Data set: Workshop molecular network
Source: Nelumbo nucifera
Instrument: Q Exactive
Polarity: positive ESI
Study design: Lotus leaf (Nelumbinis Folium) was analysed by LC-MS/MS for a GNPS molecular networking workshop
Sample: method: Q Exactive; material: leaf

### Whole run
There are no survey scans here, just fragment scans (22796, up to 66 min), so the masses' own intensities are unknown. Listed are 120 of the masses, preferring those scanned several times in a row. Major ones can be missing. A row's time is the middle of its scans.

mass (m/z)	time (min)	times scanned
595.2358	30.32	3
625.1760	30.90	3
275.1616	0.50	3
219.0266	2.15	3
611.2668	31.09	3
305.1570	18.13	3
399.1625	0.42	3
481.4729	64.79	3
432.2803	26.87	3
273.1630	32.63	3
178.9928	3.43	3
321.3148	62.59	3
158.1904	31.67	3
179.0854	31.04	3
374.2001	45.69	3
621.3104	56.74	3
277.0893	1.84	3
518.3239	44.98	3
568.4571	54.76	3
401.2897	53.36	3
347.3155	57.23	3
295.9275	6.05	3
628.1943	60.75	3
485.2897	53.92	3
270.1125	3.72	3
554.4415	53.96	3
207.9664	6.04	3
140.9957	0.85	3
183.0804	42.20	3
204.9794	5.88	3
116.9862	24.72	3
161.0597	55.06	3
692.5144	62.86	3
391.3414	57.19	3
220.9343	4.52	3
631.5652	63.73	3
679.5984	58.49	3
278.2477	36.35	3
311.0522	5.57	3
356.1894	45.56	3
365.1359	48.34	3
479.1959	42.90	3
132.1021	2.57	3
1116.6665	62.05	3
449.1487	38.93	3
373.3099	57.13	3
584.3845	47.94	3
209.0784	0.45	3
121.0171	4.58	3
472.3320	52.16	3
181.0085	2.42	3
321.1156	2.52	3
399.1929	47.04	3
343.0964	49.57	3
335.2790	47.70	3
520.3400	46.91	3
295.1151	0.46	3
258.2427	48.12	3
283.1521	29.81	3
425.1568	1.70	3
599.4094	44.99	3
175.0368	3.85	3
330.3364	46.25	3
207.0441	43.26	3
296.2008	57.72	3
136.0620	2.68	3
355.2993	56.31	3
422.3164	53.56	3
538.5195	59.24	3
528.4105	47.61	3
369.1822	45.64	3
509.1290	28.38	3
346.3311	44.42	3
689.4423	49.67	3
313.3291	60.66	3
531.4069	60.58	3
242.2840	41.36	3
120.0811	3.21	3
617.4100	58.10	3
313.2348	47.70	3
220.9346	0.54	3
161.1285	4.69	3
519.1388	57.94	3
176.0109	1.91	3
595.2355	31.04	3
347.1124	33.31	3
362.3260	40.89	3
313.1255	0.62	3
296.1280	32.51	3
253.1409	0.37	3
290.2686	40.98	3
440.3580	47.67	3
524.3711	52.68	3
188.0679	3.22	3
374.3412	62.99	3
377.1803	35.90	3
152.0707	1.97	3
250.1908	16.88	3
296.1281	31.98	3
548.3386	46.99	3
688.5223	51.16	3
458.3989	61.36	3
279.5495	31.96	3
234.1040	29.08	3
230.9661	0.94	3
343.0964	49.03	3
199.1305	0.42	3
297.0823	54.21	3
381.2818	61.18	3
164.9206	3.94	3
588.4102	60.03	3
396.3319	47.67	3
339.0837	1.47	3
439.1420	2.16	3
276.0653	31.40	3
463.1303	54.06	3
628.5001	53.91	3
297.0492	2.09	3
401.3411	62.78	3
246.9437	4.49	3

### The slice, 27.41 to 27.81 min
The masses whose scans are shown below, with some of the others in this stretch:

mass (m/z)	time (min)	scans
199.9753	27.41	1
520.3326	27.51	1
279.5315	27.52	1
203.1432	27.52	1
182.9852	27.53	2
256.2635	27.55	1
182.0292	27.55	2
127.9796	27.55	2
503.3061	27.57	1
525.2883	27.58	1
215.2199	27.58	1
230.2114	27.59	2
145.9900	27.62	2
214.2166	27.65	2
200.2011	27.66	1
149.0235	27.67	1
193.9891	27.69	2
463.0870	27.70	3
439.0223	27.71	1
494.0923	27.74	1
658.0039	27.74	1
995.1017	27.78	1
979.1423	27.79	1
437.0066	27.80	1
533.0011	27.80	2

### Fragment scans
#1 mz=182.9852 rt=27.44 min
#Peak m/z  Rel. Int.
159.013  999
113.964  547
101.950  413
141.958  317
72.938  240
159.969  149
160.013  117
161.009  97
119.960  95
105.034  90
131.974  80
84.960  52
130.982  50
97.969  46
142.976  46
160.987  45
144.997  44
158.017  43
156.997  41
Reads as inorganic or metal-containing ion.

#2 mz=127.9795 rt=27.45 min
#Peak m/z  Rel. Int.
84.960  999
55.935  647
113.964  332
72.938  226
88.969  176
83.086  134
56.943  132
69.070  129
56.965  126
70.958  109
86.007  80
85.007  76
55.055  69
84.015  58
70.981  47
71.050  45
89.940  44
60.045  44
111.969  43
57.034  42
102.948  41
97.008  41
Reads as inorganic or metal-containing ion.

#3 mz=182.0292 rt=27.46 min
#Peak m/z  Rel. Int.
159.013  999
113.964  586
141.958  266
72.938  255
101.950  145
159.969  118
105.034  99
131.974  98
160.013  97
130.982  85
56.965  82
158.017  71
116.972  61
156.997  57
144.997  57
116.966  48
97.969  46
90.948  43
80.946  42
Reads as inorganic or metal-containing ion.

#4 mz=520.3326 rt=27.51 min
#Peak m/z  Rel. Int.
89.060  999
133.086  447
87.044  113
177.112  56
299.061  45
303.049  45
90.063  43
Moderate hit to undecaethylene glycol, OCCOCCOCCOCCOCCOCCOCCOCCOCCOCCOCCO; C22H46O12 as [M+NH4]+. The formula is firmer than the structure. (Organic oxygen compounds > Organooxygen compounds).
Fragment ions:
- 87.044: C4H7O2+
- 89.060: C4H9O2+
- 133.086: C6H13O3+
- 177.112: C8H17O4+

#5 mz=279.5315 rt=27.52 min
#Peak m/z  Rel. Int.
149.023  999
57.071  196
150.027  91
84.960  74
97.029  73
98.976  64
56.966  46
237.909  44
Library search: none. No confident formula.

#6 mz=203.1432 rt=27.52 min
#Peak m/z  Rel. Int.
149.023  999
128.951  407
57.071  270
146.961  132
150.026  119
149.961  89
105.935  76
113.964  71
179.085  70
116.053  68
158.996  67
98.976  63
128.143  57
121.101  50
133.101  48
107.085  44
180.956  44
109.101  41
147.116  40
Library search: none. No confident formula. By mass alone: 128.143 C8H18N+, 121.101 C9H13+.

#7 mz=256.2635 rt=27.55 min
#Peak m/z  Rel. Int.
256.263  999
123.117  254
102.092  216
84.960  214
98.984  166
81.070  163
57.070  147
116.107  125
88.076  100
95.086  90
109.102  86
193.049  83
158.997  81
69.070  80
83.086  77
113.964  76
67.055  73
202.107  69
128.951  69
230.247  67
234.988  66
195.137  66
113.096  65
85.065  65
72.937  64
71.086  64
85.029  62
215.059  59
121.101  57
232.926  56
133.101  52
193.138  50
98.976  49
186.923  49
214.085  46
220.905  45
The ion is C16H34NO+.
Fragment ions:
- 57.070: C4H9+ (loss of C12H25NO)
- 67.055: C5H7+
- 69.070: C5H9+ (loss of C11H25NO)
- 71.086: C5H11+ (loss of C11H23NO)
- 81.070: C6H9+
- 83.086: C6H11+ (loss of C10H23NO)
- 85.065: C5H9O+ (loss of C11H25N)
- 95.086: C7H11+
- 109.102: C8H13+
- 113.096: C7H13O+ (loss of C9H21N)
- 121.101: C9H13+
- 123.117: C9H15+
- 230.247: C14H32NO+ (loss of C2H2)
- 256.263: precursor

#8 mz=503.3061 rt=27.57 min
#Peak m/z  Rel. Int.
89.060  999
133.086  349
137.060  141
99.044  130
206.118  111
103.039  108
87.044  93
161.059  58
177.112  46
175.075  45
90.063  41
Elutes with scan 4, and the two masses fit one molecule, C22H46O12, as [M+NH4]+ there and [M+H]+ here. [M+H]+ of C22H46O12. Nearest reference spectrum undecaethylene glycol, OCCOCCOCCOCCOCCOCCOCCOCCOCCOCCOCCO; the fit is partial, so an isomer is as likely. (Organic oxygen compounds / Organooxygen compounds).
Fragment ions:
- 87.044: C4H7O2+
- 89.060: C4H9O2+
- 133.086: C6H13O3+
- 177.112: C8H17O4+

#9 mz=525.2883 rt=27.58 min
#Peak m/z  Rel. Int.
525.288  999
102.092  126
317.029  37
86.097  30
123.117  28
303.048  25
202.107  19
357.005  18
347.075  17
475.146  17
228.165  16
Appears at about the same time as scan 4, and the two masses fit one molecule, C22H46O12, as [M+NH4]+ there and [M+Na]+ here. Going by this scan only: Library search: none. No confident formula. By mass alone: 123.117 C9H15+, 102.092 C5H12NO+, 86.097 C5H12N+. Possible markers: 86.097 (leucine or isoleucine immonium).

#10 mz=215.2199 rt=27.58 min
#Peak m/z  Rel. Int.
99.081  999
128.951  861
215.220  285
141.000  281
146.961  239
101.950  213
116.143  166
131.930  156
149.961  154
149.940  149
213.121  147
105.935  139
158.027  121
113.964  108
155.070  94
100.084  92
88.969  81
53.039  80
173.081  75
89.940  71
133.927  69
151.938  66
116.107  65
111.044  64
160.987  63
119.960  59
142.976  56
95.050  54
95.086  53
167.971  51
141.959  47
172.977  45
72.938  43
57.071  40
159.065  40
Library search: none. No confident formula.

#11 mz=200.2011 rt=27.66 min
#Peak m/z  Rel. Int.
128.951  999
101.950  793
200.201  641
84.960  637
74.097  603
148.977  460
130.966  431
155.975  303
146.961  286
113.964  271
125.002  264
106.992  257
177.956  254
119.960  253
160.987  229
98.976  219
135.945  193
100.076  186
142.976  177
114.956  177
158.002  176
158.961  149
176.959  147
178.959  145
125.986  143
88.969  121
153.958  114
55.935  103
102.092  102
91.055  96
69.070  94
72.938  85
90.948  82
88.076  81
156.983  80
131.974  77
Ion C12H26NO+, likely [M+H]+ of C12H25NO; structure open. Much of the strong signal is not assigned to this ion.

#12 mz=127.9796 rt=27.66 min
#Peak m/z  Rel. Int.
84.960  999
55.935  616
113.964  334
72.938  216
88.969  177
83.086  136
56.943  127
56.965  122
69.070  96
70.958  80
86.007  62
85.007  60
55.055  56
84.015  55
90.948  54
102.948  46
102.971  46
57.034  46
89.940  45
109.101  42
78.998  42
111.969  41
Reads as inorganic or metal-containing ion.

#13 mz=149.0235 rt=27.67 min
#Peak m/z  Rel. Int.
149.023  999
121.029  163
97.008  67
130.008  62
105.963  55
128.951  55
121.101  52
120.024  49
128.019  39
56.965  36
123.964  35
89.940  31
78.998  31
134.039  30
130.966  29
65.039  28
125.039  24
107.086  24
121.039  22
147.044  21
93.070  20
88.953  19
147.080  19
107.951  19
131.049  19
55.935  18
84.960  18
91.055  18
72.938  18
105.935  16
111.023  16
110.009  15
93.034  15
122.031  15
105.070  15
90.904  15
The ion is C8H5O3+.

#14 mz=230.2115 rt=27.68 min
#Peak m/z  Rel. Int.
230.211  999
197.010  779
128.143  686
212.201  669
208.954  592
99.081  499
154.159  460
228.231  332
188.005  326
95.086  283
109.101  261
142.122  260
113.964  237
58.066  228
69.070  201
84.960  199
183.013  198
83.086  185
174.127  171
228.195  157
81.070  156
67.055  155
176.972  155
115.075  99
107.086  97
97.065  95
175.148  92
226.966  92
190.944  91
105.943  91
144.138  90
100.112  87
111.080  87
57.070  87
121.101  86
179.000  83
The ion is C13H28NO2+.
Fragment ions:
- 57.070: C4H9+ (loss of C9H19NO2)
- 67.055: C5H7+
- 69.070: C5H9+ (loss of C8H19NO2)
- 81.070: C6H9+
- 83.086: C6H11+ (loss of C7H17NO2)
- 95.086: C7H11+
- 97.065: C6H9O+
- 99.081: C6H11O+ (loss of C7H17NO)
- 107.086: C8H11+
- 109.101: C8H13+
- 111.080: C7H11O+
- 115.075: C6H11O2+ (loss of C7H17N)
- 121.101: C9H13+
- 154.159: C10H20N+ (loss of C3H8O2)
- 212.201: C13H26NO+ (loss of H2O)
- 230.211: precursor

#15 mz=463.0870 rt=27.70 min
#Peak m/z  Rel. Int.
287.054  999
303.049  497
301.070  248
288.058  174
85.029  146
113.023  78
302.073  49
Tentative composition C21H19O12+. The call may need more than this one scan.
Structure candidates for C21H18O12 [M+H]+, most likely first:
- 0.12 Kaempferol 3-glucuronide, O=C(O)C1OC(Oc2c(-c3ccc(O)cc3)oc3cc(O)cc(O)c3c2=O)C(O)C(O)C1O
- 0.04 O=CC(O)C(O)C(O)C(O)C(=O)Oc1c(-c2ccc(O)cc2)oc2cc(O)cc(O)c2c1=O
- 0.84 something else
Fragment ions:
- 85.029: C4H5O2+
- 113.023: C5H5O3+
- 287.054: C15H11O6+ (loss of C6H8O6)
- 301.070: C16H13O6+ (loss of C5H6O6)
- 303.049: C15H11O7+ (loss of C6H8O5)

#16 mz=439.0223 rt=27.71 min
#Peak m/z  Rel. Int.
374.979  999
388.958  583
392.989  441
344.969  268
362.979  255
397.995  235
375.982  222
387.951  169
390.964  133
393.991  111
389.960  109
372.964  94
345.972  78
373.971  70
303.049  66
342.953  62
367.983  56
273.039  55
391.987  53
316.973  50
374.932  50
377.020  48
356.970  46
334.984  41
Reads as inorganic or metal-containing ion.

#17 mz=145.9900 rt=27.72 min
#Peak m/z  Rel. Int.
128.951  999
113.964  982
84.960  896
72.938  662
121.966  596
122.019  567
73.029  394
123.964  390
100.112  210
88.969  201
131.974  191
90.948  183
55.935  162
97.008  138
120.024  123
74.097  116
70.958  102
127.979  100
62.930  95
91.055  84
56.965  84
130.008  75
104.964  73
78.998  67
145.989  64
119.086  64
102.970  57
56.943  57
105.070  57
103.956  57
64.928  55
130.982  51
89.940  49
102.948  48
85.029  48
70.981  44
Reads as inorganic or metal-containing ion.

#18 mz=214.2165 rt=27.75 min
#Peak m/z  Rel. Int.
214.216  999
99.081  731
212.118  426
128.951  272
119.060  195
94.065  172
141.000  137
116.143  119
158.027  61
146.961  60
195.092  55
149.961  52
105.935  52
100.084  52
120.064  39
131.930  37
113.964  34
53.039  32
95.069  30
Tentative composition C13H28NO+.

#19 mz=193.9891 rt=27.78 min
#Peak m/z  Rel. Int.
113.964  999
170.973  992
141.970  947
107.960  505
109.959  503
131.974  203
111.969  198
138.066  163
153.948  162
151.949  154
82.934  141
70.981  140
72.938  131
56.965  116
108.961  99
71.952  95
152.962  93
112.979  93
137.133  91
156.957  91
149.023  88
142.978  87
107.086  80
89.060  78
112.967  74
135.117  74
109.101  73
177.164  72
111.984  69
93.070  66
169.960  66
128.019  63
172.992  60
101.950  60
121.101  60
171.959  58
Reads as inorganic or metal-containing ion.

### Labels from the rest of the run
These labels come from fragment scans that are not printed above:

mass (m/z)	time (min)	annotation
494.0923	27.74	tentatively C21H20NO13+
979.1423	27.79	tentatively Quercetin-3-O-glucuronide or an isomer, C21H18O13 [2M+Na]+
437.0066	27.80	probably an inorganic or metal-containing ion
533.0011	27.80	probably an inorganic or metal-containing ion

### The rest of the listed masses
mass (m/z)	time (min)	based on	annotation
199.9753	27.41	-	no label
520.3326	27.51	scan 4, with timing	probably [M+NH4]+ of the molecule that gives 503.3061 (tentatively undecaethylene glycol or an isomer), usually a lab contaminant
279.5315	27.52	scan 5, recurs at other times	no label (perhaps background, or a peak's tail)
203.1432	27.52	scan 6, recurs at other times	no label (perhaps background, or a peak's tail)
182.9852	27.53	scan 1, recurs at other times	probably an inorganic or metal-containing ion (perhaps background, or a peak's tail)
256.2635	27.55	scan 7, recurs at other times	C16H34NO+ (perhaps background, or a peak's tail)
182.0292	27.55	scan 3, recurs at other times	probably an inorganic or metal-containing ion (perhaps background, or a peak's tail)
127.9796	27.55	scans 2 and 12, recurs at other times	probably an inorganic or metal-containing ion (perhaps background, or a peak's tail)
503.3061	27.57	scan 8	tentatively undecaethylene glycol or an isomer, C22H46O12 [M+H]+, usually a lab contaminant
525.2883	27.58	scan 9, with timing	probably [M+Na]+ of the molecule that gives 503.3061 (tentatively undecaethylene glycol or an isomer), usually a lab contaminant
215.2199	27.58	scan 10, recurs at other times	no label (perhaps background, or a peak's tail)
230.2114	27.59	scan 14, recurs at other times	C13H28NO2+ (perhaps background, or a peak's tail)
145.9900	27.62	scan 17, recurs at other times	probably an inorganic or metal-containing ion (perhaps background, or a peak's tail)
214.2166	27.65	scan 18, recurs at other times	tentatively C13H28NO+ (perhaps background, or a peak's tail)
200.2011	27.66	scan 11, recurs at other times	probably C12H25NO [M+H]+ (the spectrum may be mixed) (perhaps background, or a peak's tail)
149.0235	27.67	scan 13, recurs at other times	probably C8H5O3+ (perhaps background, or a peak's tail)
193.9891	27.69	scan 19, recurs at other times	probably an inorganic or metal-containing ion (perhaps background, or a peak's tail)
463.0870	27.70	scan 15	tentatively C21H19O12+
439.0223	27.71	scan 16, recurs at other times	probably an inorganic or metal-containing ion (perhaps background, or a peak's tail)
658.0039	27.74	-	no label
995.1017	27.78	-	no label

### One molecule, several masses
- At 27.57 min, 3 masses probably come from one molecule, tentatively undecaethylene glycol or an isomer (C22H46O12), usually a lab contaminant: 503.3061 [M+H]+, 525.2883 [M+Na]+ and 520.3326 [M+NH4]+.